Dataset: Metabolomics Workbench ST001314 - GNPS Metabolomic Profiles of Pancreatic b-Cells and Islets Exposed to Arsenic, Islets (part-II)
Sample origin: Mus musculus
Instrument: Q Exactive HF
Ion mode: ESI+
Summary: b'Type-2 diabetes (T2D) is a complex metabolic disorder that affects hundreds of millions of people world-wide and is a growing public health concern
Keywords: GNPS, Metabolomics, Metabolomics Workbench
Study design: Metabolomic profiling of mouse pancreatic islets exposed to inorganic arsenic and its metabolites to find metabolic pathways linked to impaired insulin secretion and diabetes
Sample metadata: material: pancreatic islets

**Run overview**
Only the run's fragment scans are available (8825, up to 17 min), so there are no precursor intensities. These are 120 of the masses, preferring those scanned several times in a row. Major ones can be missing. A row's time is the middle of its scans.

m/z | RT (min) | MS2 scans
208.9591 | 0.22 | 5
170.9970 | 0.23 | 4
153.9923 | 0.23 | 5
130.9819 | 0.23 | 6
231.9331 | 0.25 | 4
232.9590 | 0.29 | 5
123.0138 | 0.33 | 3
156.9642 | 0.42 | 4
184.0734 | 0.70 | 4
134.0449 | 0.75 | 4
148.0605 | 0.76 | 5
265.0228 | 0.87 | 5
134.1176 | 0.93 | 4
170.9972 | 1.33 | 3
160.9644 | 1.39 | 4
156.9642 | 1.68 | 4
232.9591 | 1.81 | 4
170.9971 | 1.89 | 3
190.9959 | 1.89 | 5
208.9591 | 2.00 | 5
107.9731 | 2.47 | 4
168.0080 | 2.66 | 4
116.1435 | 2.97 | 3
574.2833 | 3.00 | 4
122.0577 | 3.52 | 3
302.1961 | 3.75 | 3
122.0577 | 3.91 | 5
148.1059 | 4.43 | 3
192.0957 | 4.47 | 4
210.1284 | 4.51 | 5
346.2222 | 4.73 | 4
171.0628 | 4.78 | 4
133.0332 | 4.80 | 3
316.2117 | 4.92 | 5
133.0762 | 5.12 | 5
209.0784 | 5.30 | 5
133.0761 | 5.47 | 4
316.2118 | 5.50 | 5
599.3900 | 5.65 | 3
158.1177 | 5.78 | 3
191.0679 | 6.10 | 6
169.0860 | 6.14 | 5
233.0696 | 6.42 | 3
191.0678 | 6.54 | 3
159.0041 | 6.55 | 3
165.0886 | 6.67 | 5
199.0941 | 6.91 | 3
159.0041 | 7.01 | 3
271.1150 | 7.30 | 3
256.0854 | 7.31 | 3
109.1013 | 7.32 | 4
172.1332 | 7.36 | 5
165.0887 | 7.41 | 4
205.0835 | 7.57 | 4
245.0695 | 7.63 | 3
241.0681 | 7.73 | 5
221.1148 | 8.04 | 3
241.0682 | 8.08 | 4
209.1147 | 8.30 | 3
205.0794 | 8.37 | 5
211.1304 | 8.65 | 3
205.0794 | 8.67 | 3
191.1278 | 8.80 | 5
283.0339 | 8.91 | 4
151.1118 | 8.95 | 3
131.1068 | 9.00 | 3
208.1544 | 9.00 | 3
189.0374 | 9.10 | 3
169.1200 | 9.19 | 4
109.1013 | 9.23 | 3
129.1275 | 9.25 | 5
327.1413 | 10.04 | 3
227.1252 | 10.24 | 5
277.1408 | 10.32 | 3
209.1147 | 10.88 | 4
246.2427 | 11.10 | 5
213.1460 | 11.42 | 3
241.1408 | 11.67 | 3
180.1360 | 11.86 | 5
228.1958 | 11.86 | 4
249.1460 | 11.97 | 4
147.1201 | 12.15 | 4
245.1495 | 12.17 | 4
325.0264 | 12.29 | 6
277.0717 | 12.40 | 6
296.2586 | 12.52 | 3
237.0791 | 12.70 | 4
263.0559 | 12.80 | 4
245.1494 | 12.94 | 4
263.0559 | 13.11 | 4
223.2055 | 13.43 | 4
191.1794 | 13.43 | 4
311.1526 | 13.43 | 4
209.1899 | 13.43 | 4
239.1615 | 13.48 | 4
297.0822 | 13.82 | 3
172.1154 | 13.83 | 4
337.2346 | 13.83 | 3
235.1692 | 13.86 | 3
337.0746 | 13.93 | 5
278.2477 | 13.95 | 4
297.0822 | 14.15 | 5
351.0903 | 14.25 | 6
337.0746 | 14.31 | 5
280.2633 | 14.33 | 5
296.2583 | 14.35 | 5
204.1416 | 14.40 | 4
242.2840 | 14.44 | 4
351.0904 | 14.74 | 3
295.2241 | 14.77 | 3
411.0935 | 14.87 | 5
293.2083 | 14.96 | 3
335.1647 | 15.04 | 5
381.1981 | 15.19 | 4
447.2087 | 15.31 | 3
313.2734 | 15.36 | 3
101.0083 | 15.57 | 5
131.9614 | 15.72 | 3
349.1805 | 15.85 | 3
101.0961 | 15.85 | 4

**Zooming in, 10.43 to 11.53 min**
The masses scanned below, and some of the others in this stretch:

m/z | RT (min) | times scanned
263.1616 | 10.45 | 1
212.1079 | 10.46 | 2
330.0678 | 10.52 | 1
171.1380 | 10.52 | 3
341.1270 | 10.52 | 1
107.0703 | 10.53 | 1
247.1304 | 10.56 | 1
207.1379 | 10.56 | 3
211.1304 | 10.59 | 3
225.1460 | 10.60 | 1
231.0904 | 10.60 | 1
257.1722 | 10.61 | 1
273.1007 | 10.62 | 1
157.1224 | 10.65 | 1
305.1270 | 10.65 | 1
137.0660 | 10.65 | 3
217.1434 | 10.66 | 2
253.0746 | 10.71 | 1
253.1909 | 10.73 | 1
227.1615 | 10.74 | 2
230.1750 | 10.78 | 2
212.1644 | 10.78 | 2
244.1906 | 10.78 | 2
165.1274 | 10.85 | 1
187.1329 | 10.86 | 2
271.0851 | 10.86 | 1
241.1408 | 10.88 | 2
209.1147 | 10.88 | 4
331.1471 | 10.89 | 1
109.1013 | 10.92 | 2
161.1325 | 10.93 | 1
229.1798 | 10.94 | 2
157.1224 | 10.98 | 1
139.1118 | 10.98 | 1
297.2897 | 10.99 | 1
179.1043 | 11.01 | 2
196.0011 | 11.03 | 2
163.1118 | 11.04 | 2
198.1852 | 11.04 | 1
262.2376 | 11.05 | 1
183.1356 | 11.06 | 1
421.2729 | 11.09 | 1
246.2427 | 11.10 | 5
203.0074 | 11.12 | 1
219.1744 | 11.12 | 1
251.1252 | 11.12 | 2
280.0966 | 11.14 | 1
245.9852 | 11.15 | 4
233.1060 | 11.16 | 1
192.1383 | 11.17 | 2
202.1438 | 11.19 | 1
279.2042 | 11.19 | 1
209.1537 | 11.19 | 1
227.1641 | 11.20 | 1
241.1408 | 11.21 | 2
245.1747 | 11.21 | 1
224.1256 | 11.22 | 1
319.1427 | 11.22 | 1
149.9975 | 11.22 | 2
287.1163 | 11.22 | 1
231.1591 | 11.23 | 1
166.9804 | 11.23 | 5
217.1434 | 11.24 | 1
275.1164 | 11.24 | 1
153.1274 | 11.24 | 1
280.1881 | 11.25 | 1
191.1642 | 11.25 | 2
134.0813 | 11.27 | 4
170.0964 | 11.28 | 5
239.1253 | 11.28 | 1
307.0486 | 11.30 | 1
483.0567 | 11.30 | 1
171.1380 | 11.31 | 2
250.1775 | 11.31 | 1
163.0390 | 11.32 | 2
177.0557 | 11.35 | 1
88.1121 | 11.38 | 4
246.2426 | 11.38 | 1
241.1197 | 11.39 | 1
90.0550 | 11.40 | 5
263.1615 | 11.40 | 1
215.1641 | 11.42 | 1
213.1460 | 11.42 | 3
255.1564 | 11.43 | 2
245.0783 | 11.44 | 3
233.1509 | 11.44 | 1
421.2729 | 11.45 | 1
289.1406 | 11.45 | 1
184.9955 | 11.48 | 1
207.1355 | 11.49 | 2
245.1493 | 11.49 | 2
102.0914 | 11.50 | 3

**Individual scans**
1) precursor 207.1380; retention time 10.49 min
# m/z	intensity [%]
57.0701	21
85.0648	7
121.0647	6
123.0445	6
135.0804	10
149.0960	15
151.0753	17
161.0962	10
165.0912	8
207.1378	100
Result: Composition C13H19O2+; not identified further.
Peak formulas, by exact mass:
57.0701 C4H9+
85.0648 C5H9O+
121.0647 C8H9O+
123.0445 C7H7O2+
135.0804 C9H11O+
149.0960 C10H13O+
151.0753 C9H11O2+
161.0962 C11H13O+
165.0912 C10H13O2+
207.1378 C13H19O2+ (precursor)

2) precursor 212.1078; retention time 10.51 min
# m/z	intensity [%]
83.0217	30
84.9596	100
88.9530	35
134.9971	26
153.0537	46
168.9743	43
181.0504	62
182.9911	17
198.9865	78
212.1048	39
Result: Unassigned.

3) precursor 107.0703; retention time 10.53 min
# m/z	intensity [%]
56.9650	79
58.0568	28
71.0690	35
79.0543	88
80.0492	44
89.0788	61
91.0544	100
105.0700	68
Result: Ion formula probably C4H11O3+. Another ion of the same compound would help confirm this. Some main peaks are unassigned, so the spectrum may be mixed.

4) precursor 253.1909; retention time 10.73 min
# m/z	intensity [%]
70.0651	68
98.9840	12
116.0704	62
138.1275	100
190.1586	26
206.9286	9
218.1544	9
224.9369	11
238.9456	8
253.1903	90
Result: Composition C14H25N2O2+; not identified further. Likely class: Carboxylic acids and derivatives.
Peak formulas, by exact mass:
70.0651 C4H8N+
116.0704 C5H10NO2+
138.1275 C9H16N+
190.1586 C13H20N+
218.1544 C14H20NO+
253.1903 C14H25N2O2+ (precursor)

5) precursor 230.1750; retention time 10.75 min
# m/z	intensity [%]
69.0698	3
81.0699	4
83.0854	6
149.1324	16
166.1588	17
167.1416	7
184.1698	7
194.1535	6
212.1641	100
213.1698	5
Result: Ion C12H24NO3+, likely [M+H]+ of C12H23NO3; structure open. Likely class: Fatty Acyls.
Chance of each structure for C12H23NO3 [M+H]+:
12-amino-12-oxododecanoic acid, NC(=O)CCCCCCCCCCC(=O)O (in silico): 21%
something else: 79%
Peak formulas, by exact mass:
83.0854 C6H11+
149.1324 C11H17+
166.1588 C11H20N+
184.1698 C11H22NO+
194.1535 C12H20NO+
212.1641 C12H22NO2+

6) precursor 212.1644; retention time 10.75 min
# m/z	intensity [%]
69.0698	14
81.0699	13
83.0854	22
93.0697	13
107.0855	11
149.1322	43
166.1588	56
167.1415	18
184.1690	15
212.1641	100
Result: Appears at about the same time as scan 5, and the two masses fit one molecule, C12H23NO3, as [M+H]+ there and [M+H-H2O]+ here. So this ion is probably C12H22NO2+.
Peak formulas, by exact mass:
69.0698 C5H9+
81.0699 C6H9+
83.0854 C6H11+
93.0697 C7H9+
107.0855 C8H11+
149.1322 C11H17+
166.1588 C11H20N+
184.1690 C11H22NO+
212.1641 C12H22NO2+ (precursor)

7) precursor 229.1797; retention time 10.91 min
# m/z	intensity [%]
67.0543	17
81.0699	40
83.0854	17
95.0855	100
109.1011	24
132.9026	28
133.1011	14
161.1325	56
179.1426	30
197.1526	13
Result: Ion C13H25O3+, likely [M+H]+ of C13H24O3; structure open.
Chance of each structure for C13H24O3 [M+H]+:
methyl 11-oxododecanoate, COC(=O)CCCCCCCCCC(C)=O: 34%
something else: 66%
Peak formulas, by exact mass:
67.0543 C5H7+
81.0699 C6H9+
83.0854 C6H11+
95.0855 C7H11+
109.1011 C8H13+
133.1011 C10H13+
161.1325 C12H17+
179.1426 C12H19O+
197.1526 C12H21O2+

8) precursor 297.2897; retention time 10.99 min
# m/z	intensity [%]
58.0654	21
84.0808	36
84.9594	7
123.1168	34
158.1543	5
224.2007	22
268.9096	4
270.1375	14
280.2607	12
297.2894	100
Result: Ion C18H37N2O+, likely [M+H]+ of C18H36N2O; structure open. Likely class: Fatty Acyls.
Chance of each structure for C18H36N2O [M+H]+:
N-(2,2,6,6-tetramethylpiperidin-4-yl)nonanamide, CCCCCCCCC(=O)NC1CC(C)(C)NC(C)(C)C1: 46%
something else: 54%
Peak formulas, by exact mass:
58.0654 C3H8N+
84.0808 C5H10N+
123.1168 C9H15+
158.1543 C9H20NO+
224.2007 C14H26NO+
297.2894 C18H37N2O+ (precursor)

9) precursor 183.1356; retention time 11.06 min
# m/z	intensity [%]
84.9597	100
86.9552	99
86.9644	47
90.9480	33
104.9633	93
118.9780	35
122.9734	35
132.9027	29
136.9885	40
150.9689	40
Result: Not annotated.

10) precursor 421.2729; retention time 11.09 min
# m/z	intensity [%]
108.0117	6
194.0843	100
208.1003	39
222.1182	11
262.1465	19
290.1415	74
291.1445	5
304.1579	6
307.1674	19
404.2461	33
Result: Tentative formulas, best first: C20H41N2O5S+ 0.68; C22H38N4O2P+ 0.11. Assuming C20H41N2O5S+: fragment formulas: 404.2461 C20H38NO5S+, 307.1674 C13H27N2O4S+, 304.1579 C14H26NO4S+, 290.1415 C13H24NO4S+, 262.1465 C12H24NO3S+, 208.1003 C8H18NO3S+, 194.0843 C7H16NO3S+, 108.0117 C2H6NO2S+. Mass differences fit NH3 to 404.2461.

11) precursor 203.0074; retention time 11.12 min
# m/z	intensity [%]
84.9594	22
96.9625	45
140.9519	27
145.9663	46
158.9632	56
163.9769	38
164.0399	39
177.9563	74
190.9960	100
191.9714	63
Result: Reads as inorganic or metal-containing ion.

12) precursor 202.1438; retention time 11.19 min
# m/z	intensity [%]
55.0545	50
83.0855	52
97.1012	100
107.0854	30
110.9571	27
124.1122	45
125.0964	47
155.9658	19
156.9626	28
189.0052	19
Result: Composition C10H20NO3+; not identified further.
Peak formulas, by exact mass:
55.0545 C4H7+
83.0855 C6H11+
97.1012 C7H13+
107.0854 C8H11+
124.1122 C8H14N+
125.0964 C8H13O+

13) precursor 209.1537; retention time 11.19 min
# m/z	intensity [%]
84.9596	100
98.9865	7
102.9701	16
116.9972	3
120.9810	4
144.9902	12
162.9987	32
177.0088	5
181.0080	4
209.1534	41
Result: Ion formula probably C13H21O2+. Another ion of the same compound would help confirm this. Some main peaks are unassigned, so the spectrum may be mixed.

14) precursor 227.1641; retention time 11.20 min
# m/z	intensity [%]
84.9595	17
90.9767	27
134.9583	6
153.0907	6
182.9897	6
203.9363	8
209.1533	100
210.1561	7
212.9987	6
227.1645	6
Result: Ion C13H23O3+, likely [M+H]+ of C13H22O3; structure open.
Peak formulas, by exact mass:
153.0907 C9H13O2+
209.1533 C13H21O2+
227.1645 C13H23O3+ (precursor)

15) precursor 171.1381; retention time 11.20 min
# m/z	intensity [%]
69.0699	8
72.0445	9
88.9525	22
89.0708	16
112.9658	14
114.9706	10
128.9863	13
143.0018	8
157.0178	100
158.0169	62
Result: Ion formula probably C10H19O2+. This spectrum alone may not be enough to confirm it. Some main peaks are unassigned, so the spectrum may be mixed.

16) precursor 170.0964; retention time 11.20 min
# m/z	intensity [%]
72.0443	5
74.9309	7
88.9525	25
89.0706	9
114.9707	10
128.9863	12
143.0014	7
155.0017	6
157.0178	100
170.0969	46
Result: Ion formula probably C12H12N+. Some main peaks are unassigned, so the spectrum may be mixed.

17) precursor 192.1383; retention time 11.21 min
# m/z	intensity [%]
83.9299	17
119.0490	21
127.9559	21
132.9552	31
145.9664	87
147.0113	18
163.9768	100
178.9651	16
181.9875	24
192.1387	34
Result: Composition C12H18NO+; not identified further. Some main peaks are unassigned, so the spectrum may be mixed.

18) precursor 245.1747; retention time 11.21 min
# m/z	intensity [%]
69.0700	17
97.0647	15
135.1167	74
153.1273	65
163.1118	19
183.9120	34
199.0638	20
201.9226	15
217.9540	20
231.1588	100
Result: Ion C13H25O4+, likely [M+H]+ of C13H24O4; structure open. Likely class: Fatty Acyls.
Chance of each structure for C13H24O4 [M+H]+:
Dimethyl undecanedioate, COC(=O)CCCCCCCCCC(=O)OC: 14%
12-methoxy-12-oxododecanoic acid, COC(=O)CCCCCCCCCCC(=O)O: 4%
something else: 82%
Peak formulas, by exact mass:
69.0700 C5H9+
97.0647 C6H9O+
135.1167 C10H15+
153.1273 C10H17O+
163.1118 C11H15O+
231.1588 C12H23O4+

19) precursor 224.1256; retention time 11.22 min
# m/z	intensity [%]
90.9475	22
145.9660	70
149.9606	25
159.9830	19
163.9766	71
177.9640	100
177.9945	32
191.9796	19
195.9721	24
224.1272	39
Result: Composition C10H19NNaO3+; not identified further. Another ion of the same compound would help confirm this. Some main peaks are unassigned, so the spectrum may be mixed.

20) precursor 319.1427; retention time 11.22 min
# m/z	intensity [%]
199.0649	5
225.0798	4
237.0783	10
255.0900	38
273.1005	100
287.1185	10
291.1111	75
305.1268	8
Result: Mass differences fit C2H4 to 291.1111, C2H6O to 273.1005.

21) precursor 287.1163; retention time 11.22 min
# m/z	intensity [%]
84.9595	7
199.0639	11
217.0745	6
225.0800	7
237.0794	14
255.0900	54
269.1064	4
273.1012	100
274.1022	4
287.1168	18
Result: Reads as metal adduct ion.

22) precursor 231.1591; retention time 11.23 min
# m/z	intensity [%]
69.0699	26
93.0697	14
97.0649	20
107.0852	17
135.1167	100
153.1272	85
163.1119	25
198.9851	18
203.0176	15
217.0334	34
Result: Unassigned.

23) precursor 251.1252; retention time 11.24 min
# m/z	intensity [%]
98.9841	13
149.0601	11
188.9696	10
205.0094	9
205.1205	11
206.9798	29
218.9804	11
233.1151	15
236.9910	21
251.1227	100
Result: Mass differences fit H2O to 233.1151, CH2O2 to 205.1205.

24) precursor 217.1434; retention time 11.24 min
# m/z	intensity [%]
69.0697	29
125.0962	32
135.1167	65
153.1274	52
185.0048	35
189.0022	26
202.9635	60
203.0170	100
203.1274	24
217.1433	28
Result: Composition C11H21O4+; not identified further.

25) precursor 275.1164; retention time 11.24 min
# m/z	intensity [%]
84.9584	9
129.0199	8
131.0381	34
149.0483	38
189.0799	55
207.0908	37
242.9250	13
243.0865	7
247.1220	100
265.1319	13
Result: Probably not a sample metabolite as such: calcium adduct ion, CaC11H23O5+.

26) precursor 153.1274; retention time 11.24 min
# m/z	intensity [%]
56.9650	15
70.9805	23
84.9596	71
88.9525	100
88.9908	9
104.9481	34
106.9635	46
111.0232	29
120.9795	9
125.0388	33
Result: Composition C10H17O+; not identified further. Possibly formed in the source. Some main peaks are unassigned, so the spectrum may be mixed.

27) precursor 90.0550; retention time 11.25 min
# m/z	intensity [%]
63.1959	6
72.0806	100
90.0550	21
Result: Composition C3H8NO2+; not identified further. This scan alone may not settle the call. Some main peaks are unassigned, so the spectrum may be mixed.

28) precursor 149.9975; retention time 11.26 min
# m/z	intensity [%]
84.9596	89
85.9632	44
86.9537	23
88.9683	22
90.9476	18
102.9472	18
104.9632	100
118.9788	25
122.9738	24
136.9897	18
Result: Reads as inorganic or metal-containing ion.

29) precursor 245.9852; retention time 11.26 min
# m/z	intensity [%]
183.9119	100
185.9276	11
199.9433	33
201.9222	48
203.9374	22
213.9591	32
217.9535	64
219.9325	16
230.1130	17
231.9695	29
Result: Reads as inorganic or metal-containing ion.

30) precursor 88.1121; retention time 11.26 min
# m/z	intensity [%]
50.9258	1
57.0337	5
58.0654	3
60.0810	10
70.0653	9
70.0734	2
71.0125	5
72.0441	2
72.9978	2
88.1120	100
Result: Ion C5H14N+, likely [M+H]+ of C5H13N; structure open.

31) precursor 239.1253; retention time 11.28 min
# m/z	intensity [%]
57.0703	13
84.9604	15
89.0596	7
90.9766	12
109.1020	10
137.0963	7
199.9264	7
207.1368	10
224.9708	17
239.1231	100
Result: No annotation.

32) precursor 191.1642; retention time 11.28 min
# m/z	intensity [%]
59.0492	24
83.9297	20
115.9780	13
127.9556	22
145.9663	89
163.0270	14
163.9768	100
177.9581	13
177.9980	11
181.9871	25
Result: Ion formula probably C10H23O3+. This spectrum alone may not be enough to confirm it. Some main peaks are unassigned, so the spectrum may be mixed.

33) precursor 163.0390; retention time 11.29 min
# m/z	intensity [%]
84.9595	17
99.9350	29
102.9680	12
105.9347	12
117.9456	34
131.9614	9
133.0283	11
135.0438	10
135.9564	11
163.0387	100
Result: Reads as inorganic or metal-containing ion.

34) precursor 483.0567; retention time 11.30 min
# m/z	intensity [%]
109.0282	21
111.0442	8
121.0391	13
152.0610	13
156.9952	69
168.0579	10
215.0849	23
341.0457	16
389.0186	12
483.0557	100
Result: [M+H]+ of C24H18O7S2; best candidate, uncertain: O=S(=O)(c1ccc(O)cc1)c1ccc(Oc2ccc(S(=O)(=O)c3ccc(O)cc3)cc2)cc1. Likely class: Benzene and substituted derivatives.
Chance of each structure for C24H18O7S2 [M+H]+:
O=S(=O)(c1ccc(O)cc1)c1ccc(Oc2ccc(S(=O)(=O)c3ccc(O)cc3)cc2)cc1: 53%
O=S(=O)(c1ccc(O)cc1)c1ccccc1Oc1ccccc1S(=O)(=O)c1ccc(O)cc1: 7%
something else: 40%
Peak formulas, by exact mass:
109.0282 C6H5O2+
111.0442 C6H7O2+
152.0610 C12H8+•
156.9952 C6H5O3S+
215.0849 C17H11+
341.0457 C22H13S2+
483.0557 C24H19O7S2+ (precursor)

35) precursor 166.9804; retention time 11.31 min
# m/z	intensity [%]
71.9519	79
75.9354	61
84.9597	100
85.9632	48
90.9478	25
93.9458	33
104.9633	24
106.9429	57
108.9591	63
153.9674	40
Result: Reads as inorganic or metal-containing ion.

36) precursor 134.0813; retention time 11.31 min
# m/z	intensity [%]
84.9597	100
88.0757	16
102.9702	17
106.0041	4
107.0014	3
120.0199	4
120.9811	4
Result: Ion formula probably C5H12NO3+. Another ion of the same compound would help confirm this. Some main peaks are unassigned, so the spectrum may be mixed.

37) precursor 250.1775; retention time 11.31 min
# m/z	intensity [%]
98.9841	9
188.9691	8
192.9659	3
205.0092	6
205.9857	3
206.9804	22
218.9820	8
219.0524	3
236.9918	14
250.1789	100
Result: Composition C13H25NNaO2+; not identified further. Another ion of the same compound would help confirm this.

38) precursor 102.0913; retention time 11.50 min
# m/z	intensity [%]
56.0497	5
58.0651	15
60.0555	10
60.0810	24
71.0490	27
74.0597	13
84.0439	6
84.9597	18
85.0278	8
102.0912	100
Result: Composition C5H12NO+; not identified further.
Peak formulas, by exact mass:
56.0497 C3H6N+
58.0651 C3H8N+
60.0810 C3H10N+
71.0490 C4H7O+
74.0597 C3H8NO+
102.0912 C5H12NO+ (precursor)

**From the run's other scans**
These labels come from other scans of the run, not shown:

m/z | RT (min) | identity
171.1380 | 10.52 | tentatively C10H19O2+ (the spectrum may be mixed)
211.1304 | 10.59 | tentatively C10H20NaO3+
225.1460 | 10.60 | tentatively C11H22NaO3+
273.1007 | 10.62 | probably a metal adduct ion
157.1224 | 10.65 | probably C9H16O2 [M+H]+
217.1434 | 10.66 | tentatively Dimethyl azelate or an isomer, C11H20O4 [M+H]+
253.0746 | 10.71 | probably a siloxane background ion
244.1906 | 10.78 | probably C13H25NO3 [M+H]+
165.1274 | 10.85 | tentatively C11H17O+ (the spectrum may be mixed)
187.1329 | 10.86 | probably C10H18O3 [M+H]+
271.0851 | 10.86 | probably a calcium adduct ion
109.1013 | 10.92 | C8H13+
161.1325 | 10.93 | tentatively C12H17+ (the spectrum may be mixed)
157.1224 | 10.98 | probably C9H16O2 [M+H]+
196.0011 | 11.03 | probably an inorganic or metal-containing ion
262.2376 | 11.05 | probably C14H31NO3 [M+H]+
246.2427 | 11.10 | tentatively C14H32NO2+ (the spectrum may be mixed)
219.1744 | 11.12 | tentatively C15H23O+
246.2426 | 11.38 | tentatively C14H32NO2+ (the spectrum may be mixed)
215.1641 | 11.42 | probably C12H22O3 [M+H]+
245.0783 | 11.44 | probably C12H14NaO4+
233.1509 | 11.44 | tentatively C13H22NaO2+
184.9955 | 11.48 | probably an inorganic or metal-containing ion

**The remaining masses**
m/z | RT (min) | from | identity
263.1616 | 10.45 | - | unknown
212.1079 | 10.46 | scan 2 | unknown
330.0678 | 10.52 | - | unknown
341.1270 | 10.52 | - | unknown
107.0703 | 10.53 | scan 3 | tentatively C4H11O3+ (the spectrum may be mixed)
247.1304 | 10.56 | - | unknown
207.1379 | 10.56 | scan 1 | C13H19O2+
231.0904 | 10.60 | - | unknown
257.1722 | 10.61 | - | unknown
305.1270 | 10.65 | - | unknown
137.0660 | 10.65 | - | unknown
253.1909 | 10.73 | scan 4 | C14H25N2O2+
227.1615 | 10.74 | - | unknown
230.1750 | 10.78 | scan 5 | probably C12H23NO3 [M+H]+
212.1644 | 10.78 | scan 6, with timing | probably [M+H-H2O]+ of the molecule that gives 230.1750 (C12H23NO3)
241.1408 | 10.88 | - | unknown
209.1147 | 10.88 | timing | probably [M+Na]+ of the molecule that gives 187.1329 (C10H18O3)
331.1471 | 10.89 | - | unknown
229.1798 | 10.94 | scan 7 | probably C13H24O3 [M+H]+
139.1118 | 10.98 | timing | probably [M+H-H2O]+ of the molecule that gives 157.1224 (C9H16O2)
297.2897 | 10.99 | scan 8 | probably C18H36N2O [M+H]+
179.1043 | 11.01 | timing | probably [M+Na]+ of the molecule that gives 157.1224 (C9H16O2)
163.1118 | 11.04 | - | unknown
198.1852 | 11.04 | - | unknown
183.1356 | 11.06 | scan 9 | unknown
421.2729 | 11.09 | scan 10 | unknown
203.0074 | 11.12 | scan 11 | probably an inorganic or metal-containing ion
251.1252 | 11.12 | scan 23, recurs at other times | unknown (perhaps background, or a peak's tail)
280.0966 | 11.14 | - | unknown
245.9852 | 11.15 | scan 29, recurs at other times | probably an inorganic or metal-containing ion (perhaps background, or a peak's tail)
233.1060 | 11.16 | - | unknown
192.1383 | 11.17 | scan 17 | probably C12H18NO+ (the spectrum may be mixed)
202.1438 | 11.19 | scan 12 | C10H20NO3+
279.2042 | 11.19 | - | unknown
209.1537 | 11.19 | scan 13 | tentatively C13H21O2+ (the spectrum may be mixed)
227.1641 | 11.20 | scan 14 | probably C13H22O3 [M+H]+
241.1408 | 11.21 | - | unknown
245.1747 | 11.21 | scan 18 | probably C13H24O4 [M+H]+
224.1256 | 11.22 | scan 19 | probably C10H19NNaO3+ (the spectrum may be mixed)
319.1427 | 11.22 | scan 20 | unknown
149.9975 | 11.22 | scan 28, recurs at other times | probably an inorganic or metal-containing ion (perhaps background, or a peak's tail)
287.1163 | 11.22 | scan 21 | probably a metal adduct ion
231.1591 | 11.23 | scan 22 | unknown
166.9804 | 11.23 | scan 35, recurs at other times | probably an inorganic or metal-containing ion (perhaps background, or a peak's tail)
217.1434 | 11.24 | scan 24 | probably C11H21O4+
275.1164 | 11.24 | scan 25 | probably a calcium adduct ion
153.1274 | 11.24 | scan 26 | probably C10H17O+ (the spectrum may be mixed)
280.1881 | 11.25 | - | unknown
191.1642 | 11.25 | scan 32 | tentatively C10H23O3+ (the spectrum may be mixed)
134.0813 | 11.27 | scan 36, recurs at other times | tentatively C5H12NO3+ (the spectrum may be mixed) (perhaps background, or a peak's tail)
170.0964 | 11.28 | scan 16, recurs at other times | tentatively C12H12N+ (the spectrum may be mixed) (perhaps background, or a peak's tail)
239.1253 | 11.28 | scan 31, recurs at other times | unknown (perhaps background, or a peak's tail)
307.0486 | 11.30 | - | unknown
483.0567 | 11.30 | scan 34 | tentatively O=S(=O)(c1ccc(O)cc1)c1ccc(Oc2ccc(S(=O)(=O)c3ccc(O)cc3)cc2)cc1, C24H18O7S2 [M+H]+
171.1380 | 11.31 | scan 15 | tentatively C10H19O2+ (the spectrum may be mixed)
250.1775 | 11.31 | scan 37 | probably C13H25NNaO2+
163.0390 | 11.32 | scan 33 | probably an inorganic or metal-containing ion
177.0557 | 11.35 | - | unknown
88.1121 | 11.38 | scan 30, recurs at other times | probably C5H13N [M+H]+ (perhaps background, or a peak's tail)
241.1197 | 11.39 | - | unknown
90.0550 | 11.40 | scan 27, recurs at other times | probably C3H8NO2+ (the spectrum may be mixed) (perhaps background, or a peak's tail)
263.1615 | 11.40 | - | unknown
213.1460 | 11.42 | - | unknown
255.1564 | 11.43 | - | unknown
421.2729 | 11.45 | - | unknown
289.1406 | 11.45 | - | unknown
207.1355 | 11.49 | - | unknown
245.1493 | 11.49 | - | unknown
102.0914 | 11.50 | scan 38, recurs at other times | C5H12NO+ (perhaps background, or a peak's tail)

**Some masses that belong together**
- At 10.78 min, 2 masses probably come from one molecule, C12H23NO3: 230.1750 [M+H]+ and 212.1644 [M+H-H2O]+.
- At 10.86 min, 2 masses probably come from one molecule, C10H18O3: 187.1329 [M+H]+ and 209.1147 [M+Na]+.
- At 10.98 min, 3 masses probably come from one molecule, C9H16O2: 157.1224 [M+H]+, 179.1043 [M+Na]+ and 139.1118 [M+H-H2O]+.